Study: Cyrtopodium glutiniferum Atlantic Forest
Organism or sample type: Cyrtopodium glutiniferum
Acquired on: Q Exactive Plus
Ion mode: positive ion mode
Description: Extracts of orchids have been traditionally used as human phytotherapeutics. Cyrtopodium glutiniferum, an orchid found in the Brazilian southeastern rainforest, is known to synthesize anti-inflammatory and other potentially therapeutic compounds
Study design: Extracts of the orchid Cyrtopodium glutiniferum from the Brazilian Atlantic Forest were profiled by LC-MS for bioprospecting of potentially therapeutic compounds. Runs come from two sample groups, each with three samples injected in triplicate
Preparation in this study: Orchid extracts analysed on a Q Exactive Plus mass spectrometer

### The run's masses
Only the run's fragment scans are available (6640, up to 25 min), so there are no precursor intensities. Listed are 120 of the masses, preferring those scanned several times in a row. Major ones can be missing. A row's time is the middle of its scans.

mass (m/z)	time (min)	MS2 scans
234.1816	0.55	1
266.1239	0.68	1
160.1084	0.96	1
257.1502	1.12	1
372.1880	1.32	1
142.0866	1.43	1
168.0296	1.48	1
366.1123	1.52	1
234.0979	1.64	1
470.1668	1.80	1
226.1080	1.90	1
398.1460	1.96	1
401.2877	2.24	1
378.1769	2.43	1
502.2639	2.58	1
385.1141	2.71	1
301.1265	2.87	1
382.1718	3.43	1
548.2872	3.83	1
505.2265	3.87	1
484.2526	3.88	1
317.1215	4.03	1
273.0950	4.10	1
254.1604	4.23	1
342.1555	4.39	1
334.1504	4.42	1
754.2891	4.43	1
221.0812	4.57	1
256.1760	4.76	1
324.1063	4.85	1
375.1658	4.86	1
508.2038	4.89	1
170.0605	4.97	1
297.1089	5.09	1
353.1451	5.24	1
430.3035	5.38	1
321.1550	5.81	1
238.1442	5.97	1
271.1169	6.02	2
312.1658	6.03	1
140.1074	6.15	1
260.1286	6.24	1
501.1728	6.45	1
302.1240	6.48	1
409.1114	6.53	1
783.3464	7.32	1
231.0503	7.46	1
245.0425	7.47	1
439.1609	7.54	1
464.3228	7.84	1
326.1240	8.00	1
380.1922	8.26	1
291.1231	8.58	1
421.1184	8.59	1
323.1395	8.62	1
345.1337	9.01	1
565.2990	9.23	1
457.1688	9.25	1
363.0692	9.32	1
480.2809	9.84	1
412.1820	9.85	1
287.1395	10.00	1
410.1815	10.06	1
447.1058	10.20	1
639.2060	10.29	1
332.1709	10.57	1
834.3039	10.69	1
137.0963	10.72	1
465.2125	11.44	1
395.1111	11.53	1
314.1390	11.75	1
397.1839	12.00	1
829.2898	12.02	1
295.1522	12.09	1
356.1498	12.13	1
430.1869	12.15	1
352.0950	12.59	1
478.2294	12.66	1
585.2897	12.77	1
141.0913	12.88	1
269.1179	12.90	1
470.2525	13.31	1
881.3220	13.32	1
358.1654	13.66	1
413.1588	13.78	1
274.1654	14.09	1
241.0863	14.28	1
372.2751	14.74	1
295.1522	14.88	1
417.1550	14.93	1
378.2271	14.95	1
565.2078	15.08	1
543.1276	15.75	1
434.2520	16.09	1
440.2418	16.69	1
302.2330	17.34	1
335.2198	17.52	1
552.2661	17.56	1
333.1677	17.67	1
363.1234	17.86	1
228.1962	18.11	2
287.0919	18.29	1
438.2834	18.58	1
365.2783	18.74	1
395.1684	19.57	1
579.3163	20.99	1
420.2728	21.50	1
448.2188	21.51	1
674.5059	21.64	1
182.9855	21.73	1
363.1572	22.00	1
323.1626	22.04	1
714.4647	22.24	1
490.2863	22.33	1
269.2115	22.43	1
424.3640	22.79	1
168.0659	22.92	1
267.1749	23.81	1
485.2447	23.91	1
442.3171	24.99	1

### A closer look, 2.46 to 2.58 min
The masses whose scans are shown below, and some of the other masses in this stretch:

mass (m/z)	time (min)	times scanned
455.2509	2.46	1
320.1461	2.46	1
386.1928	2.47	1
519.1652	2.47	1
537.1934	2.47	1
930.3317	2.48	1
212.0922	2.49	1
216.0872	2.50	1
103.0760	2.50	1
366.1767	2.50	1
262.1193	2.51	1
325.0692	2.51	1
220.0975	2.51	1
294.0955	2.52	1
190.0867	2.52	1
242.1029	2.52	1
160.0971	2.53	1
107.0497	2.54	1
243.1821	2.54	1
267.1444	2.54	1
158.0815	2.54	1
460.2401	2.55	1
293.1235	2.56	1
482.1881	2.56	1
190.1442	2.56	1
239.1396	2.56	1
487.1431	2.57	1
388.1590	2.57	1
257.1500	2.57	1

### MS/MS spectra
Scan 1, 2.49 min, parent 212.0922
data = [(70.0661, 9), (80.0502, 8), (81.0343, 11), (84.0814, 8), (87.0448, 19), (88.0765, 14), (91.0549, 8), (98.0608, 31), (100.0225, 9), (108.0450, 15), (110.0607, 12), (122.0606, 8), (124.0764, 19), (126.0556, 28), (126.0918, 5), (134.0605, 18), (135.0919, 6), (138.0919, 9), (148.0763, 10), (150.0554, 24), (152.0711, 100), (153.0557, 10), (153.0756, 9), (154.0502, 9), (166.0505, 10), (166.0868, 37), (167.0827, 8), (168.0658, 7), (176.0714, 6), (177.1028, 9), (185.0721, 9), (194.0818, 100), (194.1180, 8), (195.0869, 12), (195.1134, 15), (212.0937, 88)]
C10H14NO4+; most likely C10H13NO4 as [M+H]+. No structure assigned.
Peaks: 70.0661 C4H8N+ | 80.0502 C5H6N+ | 81.0343 C5H5O+ | 84.0814 C5H10N+ | 87.0448 C4H7O2+ | 88.0765 C4H10NO+ | 91.0549 C7H7+ | 98.0608 C5H8NO+ | 108.0450 C6H6NO+ | 110.0607 C6H8NO+ | 122.0606 C7H8NO+ | 124.0764 C7H10NO+ | 126.0556 C6H8NO2+ | 126.0918 C7H12NO+ | 134.0605 C8H8NO+ | 138.0919 C8H12NO+ | 148.0763 C9H10NO+ | 150.0554 C8H8NO2+ | 152.0711 C8H10NO2+ | 153.0557 C8H9O3+ | 154.0502 C7H8NO3+ | 166.0505 C8H8NO3+ | 166.0868 C9H12NO2+ | 168.0658 C8H10NO3+ | 176.0714 C10H10NO2+ | 194.0818 C10H12NO3+ | 212.0937 C10H14NO4+ (precursor)

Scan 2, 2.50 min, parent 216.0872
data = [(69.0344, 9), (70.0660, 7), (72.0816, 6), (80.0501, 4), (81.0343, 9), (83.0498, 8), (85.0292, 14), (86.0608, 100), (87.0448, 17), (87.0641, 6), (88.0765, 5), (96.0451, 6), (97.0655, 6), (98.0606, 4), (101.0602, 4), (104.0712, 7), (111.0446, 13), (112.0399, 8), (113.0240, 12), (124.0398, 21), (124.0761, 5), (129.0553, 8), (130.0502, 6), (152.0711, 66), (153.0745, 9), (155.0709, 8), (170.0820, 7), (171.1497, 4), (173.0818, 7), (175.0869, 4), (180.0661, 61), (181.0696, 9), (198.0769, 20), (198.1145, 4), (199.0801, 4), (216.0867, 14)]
C9H14NO5+; most likely C9H13NO5 as [M+H]+. No structure assigned.
Peaks: 69.0344 C4H5O+ | 70.0660 C4H8N+ | 72.0816 C4H10N+ | 81.0343 C5H5O+ | 83.0498 C5H7O+ | 85.0292 C4H5O2+ | 86.0608 C4H8NO+ | 87.0448 C4H7O2+ | 88.0765 C4H10NO+ | 96.0451 C5H6NO+ | 97.0655 C6H9O+ | 101.0602 C5H9O2+ | 104.0712 C4H10NO2+ | 111.0446 C6H7O2+ | 112.0399 C5H6NO2+ | 113.0240 C5H5O3+ | 124.0398 C6H6NO2+ | 124.0761 C7H10NO+ | 129.0553 C6H9O3+ | 130.0502 C5H8NO3+ | 152.0711 C8H10NO2+ | 155.0709 C8H11O3+ | 170.0820 C8H12NO3+ | 173.0818 C8H13O4+ | 180.0661 C9H10NO3+ | 198.0769 C9H12NO4+ | 216.0867 C9H14NO5+ (precursor)

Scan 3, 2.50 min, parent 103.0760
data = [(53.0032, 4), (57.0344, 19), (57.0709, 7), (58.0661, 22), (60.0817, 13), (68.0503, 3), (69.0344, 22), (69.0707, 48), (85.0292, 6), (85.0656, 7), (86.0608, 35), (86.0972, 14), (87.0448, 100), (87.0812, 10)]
Neutral losses: C2H6O to 57.0344. By mass alone: 87.0812 C5H11O+, 87.0448 C4H7O2+, 85.0656 C5H9O+.

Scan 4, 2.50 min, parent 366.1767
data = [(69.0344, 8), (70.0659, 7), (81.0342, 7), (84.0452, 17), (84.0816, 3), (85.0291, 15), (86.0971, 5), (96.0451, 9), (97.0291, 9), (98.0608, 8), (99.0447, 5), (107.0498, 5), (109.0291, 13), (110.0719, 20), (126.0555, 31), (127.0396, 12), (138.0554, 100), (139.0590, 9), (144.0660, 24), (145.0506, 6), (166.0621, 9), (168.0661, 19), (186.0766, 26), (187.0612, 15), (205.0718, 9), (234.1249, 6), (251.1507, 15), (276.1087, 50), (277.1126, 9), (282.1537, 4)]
Ion formula probably C15H28NO9+.
Peaks: 69.0344 C4H5O+ | 70.0659 C4H8N+ | 81.0342 C5H5O+ | 84.0452 C4H6NO+ | 85.0291 C4H5O2+ | 86.0971 C5H12N+ | 96.0451 C5H6NO+ | 97.0291 C5H5O2+ | 98.0608 C5H8NO+ | 99.0447 C5H7O2+ | 107.0498 C7H7O+ | 109.0291 C6H5O2+ | 126.0555 C6H8NO2+ | 127.0396 C6H7O3+ | 138.0554 C7H8NO2+ | 144.0660 C6H10NO3+ | 145.0506 C6H9O4+ | 168.0661 C8H10NO3+ | 186.0766 C8H12NO4+ | 187.0612 C8H11O5+ | 205.0718 C8H13O6+ | 251.1507 C11H23O6+ | 276.1087 C11H18NO7+

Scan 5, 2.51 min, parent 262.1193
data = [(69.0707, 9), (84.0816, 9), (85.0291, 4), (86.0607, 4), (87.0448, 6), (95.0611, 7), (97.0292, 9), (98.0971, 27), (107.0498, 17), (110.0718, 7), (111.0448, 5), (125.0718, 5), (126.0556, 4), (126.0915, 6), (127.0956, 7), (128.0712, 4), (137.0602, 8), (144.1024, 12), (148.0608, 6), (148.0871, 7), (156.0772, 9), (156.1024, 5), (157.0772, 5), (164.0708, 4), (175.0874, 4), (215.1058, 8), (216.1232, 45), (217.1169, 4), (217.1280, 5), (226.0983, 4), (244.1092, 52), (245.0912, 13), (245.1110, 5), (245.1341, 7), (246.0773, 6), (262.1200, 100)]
Tentatively O=C(O)C(Cc1cnc[nH]1)NCc1ccccc1O (C13H15N3O3, [M+H]+).
Peaks: 69.0707 C5H9+ | 84.0816 C5H10N+ | 85.0291 C4H5O2+ | 86.0607 C4H8NO+ | 87.0448 C4H7O2+ | 95.0611 C5H7N2+ | 97.0292 C5H5O2+ | 98.0971 C6H12N+ | 107.0498 C7H7O+ | 110.0718 C5H8N3+ | 111.0448 C6H7O2+ | 125.0718 C6H9N2O+ | 126.0556 C6H8NO2+ | 126.0915 C7H12NO+ | 128.0712 C6H10NO2+ | 137.0602 C8H9O2+ | 148.0871 C8H10N3+ | 156.0772 C6H10N3O2+ | 157.0772 C10H9N2+ | 164.0708 C9H10NO2+ | 175.0874 C10H11N2O+ | 215.1058 C12H13N3O+• | 226.0983 C13H12N3O+ | 244.1092 C13H14N3O2+ | 262.1200 C13H16N3O3+ (precursor)
Chance of each structure for C13H15N3O3 [M+H]+: 0.50 O=C(O)C(Cc1cnc[nH]1)NCc1ccccc1O | 0.15 O=C(O)C(Cc1cnc[nH]1)NCc1ccc(O)cc1 | 0.03 COc1ccc(OC(=O)C(N)Cc2cnc[nH]2)cc1 | 0.32 not listed

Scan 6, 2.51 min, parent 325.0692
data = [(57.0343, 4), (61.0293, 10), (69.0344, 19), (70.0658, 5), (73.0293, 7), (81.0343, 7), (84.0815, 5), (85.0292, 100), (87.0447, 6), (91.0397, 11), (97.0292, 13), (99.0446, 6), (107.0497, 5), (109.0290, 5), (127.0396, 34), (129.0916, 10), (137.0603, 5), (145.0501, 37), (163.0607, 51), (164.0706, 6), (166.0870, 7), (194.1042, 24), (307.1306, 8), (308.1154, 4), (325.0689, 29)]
Ion formula probably C13H18KO7+. This ion alone may not settle the call.
Peaks: 57.0343 C3H5O+ | 61.0293 C2H5O2+ | 69.0344 C4H5O+ | 73.0293 C3H5O2+ | 81.0343 C5H5O+ | 85.0292 C4H5O2+ | 87.0447 C4H7O2+ | 91.0397 C3H7O3+ | 97.0292 C5H5O2+ | 99.0446 C5H7O2+ | 107.0497 C7H7O+ | 109.0290 C6H5O2+ | 127.0396 C6H7O3+ | 129.0916 C7H13O2+ | 137.0603 C8H9O2+ | 145.0501 C6H9O4+ | 163.0607 C6H11O5+ | 325.0689 C13H18KO7+ (precursor)

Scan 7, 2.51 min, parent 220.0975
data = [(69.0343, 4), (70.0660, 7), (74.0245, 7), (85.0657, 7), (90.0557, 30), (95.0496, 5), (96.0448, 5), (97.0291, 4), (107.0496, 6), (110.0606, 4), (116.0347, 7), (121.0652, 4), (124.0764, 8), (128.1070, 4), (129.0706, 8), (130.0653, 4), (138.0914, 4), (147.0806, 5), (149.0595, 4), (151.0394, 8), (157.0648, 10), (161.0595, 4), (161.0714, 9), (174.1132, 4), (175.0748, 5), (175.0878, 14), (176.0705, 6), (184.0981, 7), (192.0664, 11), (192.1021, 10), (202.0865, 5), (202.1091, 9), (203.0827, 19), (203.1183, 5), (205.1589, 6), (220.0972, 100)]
Ion formula probably C12H14NO3+.
Peaks: 69.0343 C4H5O+ | 70.0660 C4H8N+ | 74.0245 C2H4NO2+ | 85.0657 C5H9O+ | 90.0557 C3H8NO2+ | 95.0496 C6H7O+ | 96.0448 C5H6NO+ | 97.0291 C5H5O2+ | 107.0496 C7H7O+ | 110.0606 C6H8NO+ | 116.0347 C4H6NO3+ | 121.0652 C8H9O+ | 124.0764 C7H10NO+ | 129.0706 C10H9+ | 130.0653 C9H8N+ | 138.0914 C8H12NO+ | 147.0806 C10H11O+ | 149.0595 C9H9O2+ | 151.0394 C8H7O3+ | 157.0648 C11H9O+ | 161.0595 C10H9O2+ | 176.0705 C10H10NO2+ | 192.0664 C10H10NO3+ | 192.1021 C11H14NO2+ | 202.0865 C12H12NO2+ | 220.0972 C12H14NO3+ (precursor)

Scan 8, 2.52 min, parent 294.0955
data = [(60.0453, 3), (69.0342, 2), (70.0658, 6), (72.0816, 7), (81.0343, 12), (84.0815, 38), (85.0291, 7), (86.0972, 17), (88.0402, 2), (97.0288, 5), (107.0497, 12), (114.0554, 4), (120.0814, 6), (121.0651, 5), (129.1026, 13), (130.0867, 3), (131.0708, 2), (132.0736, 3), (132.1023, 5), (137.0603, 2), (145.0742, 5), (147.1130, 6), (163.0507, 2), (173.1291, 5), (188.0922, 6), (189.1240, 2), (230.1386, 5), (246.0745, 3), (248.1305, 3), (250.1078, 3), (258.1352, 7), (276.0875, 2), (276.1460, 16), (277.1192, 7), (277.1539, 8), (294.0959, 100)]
Ion formula probably C12H17NNaO6+. This ion alone may not settle the call.
Peaks: 60.0453 C2H6NO+ | 69.0342 C4H5O+ | 70.0658 C4H8N+ | 72.0816 C4H10N+ | 81.0343 C5H5O+ | 84.0815 C5H10N+ | 85.0291 C4H5O2+ | 86.0972 C5H12N+ | 88.0402 C3H6NO2+ | 97.0288 C5H5O2+ | 107.0497 C7H7O+ | 114.0554 C5H8NO2+ | 120.0814 C8H10N+ | 121.0651 C8H9O+ | 130.0867 C6H12NO2+ | 131.0708 C6H11O3+ | 132.1023 C6H14NO2+ | 137.0603 C8H9O2+ | 188.0922 C8H14NO4+ | 246.0745 C11H13NNaO4+ | 294.0959 C12H17NNaO6+ (precursor)

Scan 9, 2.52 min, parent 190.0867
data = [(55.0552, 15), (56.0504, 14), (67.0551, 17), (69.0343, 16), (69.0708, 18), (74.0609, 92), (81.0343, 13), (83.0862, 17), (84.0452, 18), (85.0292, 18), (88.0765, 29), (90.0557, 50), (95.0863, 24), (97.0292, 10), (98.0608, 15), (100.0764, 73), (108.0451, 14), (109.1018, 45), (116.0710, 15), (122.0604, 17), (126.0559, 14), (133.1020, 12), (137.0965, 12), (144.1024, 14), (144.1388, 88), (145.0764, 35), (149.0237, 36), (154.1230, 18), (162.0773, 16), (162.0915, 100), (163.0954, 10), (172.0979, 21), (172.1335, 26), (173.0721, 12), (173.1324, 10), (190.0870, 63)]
Ion formula probably C11H12NO2+.

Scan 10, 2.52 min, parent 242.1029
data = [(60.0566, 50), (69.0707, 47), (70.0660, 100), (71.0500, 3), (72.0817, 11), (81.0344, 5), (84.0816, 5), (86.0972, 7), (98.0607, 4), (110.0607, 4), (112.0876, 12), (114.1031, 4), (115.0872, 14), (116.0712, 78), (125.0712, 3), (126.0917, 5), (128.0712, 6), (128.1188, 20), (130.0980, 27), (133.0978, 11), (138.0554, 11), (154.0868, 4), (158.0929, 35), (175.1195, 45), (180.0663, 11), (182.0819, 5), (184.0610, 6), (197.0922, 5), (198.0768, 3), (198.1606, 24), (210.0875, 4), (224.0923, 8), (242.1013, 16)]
The ion is C11H16NO5+.
Peaks: 69.0707 C5H9+ | 70.0660 C4H8N+ | 72.0817 C4H10N+ | 81.0344 C5H5O+ | 84.0816 C5H10N+ | 86.0972 C5H12N+ | 98.0607 C5H8NO+ | 110.0607 C6H8NO+ | 116.0712 C5H10NO2+ | 126.0917 C7H12NO+ | 128.0712 C6H10NO2+ | 138.0554 C7H8NO2+ | 154.0868 C8H12NO2+ | 180.0663 C9H10NO3+ | 182.0819 C9H12NO3+ | 184.0610 C8H10NO4+ | 224.0923 C11H14NO4+ | 242.1013 C11H16NO5+ (precursor)

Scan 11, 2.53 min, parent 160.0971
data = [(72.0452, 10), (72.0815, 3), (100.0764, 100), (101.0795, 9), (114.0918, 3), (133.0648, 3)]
The ion is C7H14NO3+.
Peaks: 72.0452 C3H6NO+ | 100.0764 C5H10NO+

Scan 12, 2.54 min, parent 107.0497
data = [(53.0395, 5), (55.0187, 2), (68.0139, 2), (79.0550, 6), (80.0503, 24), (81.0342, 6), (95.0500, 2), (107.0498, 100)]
The ion is C7H7O+. Possibly formed in the source.

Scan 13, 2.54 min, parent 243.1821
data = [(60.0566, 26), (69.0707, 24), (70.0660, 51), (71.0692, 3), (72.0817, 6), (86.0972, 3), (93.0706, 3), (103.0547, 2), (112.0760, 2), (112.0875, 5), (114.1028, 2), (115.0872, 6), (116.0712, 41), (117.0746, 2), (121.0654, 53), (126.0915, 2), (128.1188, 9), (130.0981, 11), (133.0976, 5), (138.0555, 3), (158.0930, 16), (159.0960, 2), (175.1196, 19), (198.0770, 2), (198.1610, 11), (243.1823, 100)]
C11H23N4O2+; most likely C11H22N4O2 as [M+H]+. No structure assigned. Likely class: Carboxylic acids and derivatives.
Peaks: 69.0707 C5H9+ | 70.0660 C4H8N+ | 72.0817 C4H10N+ | 86.0972 C5H12N+ | 93.0706 C7H9+ | 112.0875 C5H10N3+ | 114.1028 C5H12N3+ | 115.0872 C5H11N2O+ | 116.0712 C5H10NO2+ | 121.0654 C8H9O+ | 128.1188 C6H14N3+ | 130.0981 C5H12N3O+ | 133.0976 C5H13N2O2+ | 158.0930 C6H12N3O2+ | 175.1196 C6H15N4O2+ | 198.1610 C10H20N3O+ | 243.1823 C11H23N4O2+ (precursor)
Chance of each structure for C11H22N4O2 [M+H]+: 0.50 CC(C)=CCN=C(N)NCCCC(N)C(=O)O | 0.03 CC(C)=CCN(CCCC(N)C(=O)O)C(=N)N (in silico) | 0.47 not listed

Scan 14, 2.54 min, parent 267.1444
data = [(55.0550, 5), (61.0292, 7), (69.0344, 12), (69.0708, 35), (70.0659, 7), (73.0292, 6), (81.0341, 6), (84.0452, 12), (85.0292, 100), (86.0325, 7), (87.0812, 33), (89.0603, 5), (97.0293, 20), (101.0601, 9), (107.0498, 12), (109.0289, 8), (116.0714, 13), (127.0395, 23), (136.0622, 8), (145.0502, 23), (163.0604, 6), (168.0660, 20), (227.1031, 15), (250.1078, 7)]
C11H23O7+; most likely C11H22O7 as [M+H]+. No structure assigned. Likely class: Fatty Acyls.
Peaks: 55.0550 C4H7+ | 61.0292 C2H5O2+ | 69.0344 C4H5O+ | 69.0708 C5H9+ | 73.0292 C3H5O2+ | 81.0341 C5H5O+ | 85.0292 C4H5O2+ | 87.0812 C5H11O+ | 89.0603 C4H9O2+ | 97.0293 C5H5O2+ | 101.0601 C5H9O2+ | 107.0498 C7H7O+ | 109.0289 C6H5O2+ | 127.0395 C6H7O3+ | 145.0502 C6H9O4+ | 163.0604 C6H11O5+
Chance of each structure for C11H22O7 [M+H]+: 0.14 2-(hydroxymethyl)-6-(4-hydroxypentoxy)oxane-3,4,5-triol, CC(O)CCCOC1OC(CO)C(O)C(O)C1O | 0.03 CC(CCO)COC1OC(CO)C(O)C(O)C1O (in silico) | 0.83 not listed

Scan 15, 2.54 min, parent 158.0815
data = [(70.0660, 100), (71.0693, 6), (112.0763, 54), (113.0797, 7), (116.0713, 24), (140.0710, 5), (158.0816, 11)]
Likely N-acetylproline, CC(=O)N1CCCC1C(=O)O (C7H11NO3, [M+H]+). Likely class: Carboxylic acids and derivatives.
Peaks: 70.0660 C4H8N+ pyrrolinium (proline/pyrrolidine immonium) | 112.0763 C6H10NO+ | 116.0713 C5H10NO2+ | 140.0710 C7H10NO2+ | 158.0816 C7H12NO3+ (precursor)
Chance of each structure for C7H11NO3 [M+H]+: 0.81 N-acetylproline, CC(=O)N1CCCC1C(=O)O | 0.19 not listed

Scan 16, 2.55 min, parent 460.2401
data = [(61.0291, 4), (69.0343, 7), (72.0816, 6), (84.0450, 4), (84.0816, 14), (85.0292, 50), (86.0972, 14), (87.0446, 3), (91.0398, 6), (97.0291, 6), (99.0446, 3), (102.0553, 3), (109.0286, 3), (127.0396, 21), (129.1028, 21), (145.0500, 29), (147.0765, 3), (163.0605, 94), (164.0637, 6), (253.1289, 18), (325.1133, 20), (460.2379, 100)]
By mass alone: 145.0500 C6H9O4+, 129.1028 C6H13N2O+, 127.0396 C6H7O3+, 97.0291 C5H5O2+, 91.0398 C3H7O3+, 86.0972 C5H12N+, 85.0292 C4H5O2+, 84.0816 C5H10N+, 72.0816 C4H10N+, 69.0343 C4H5O+.

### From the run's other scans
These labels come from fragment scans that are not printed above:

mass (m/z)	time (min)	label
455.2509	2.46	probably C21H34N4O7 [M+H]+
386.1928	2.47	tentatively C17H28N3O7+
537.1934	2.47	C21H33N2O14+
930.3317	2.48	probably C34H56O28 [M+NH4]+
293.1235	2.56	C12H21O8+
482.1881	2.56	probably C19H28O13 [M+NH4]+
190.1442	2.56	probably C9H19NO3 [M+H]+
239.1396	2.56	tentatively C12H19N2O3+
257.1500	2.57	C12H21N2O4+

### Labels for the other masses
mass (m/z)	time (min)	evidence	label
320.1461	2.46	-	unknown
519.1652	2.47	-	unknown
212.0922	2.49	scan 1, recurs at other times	probably C10H13NO4 [M+H]+ (perhaps background, or a peak's tail)
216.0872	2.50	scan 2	probably C9H13NO5 [M+H]+
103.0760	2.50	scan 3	unknown
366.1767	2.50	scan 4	tentatively C15H28NO9+
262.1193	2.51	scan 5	tentatively O=C(O)C(Cc1cnc[nH]1)NCc1ccccc1O, C13H15N3O3 [M+H]+
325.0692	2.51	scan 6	tentatively C13H18KO7+
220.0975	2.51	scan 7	tentatively C12H14NO3+
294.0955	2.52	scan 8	tentatively C12H17NNaO6+
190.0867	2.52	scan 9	tentatively C11H12NO2+
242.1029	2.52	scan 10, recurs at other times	C11H16NO5+ (perhaps background, or a peak's tail)
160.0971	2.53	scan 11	C7H14NO3+
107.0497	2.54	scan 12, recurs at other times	probably C7H7O+ (perhaps background, or a peak's tail)
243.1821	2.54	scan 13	probably C11H22N4O2 [M+H]+
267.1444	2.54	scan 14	probably C11H22O7 [M+H]+
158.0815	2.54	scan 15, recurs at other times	likely N-acetylproline, C7H11NO3 [M+H]+ (perhaps background, or a peak's tail)
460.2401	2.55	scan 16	unknown
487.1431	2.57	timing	probably [M+Na]+ of the molecule that gives 482.1881 (C19H28O13)
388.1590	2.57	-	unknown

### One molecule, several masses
- At 2.56 min, 2 masses probably come from one molecule, C19H28O13: 482.1881 [M+NH4]+ and 487.1431 [M+Na]+.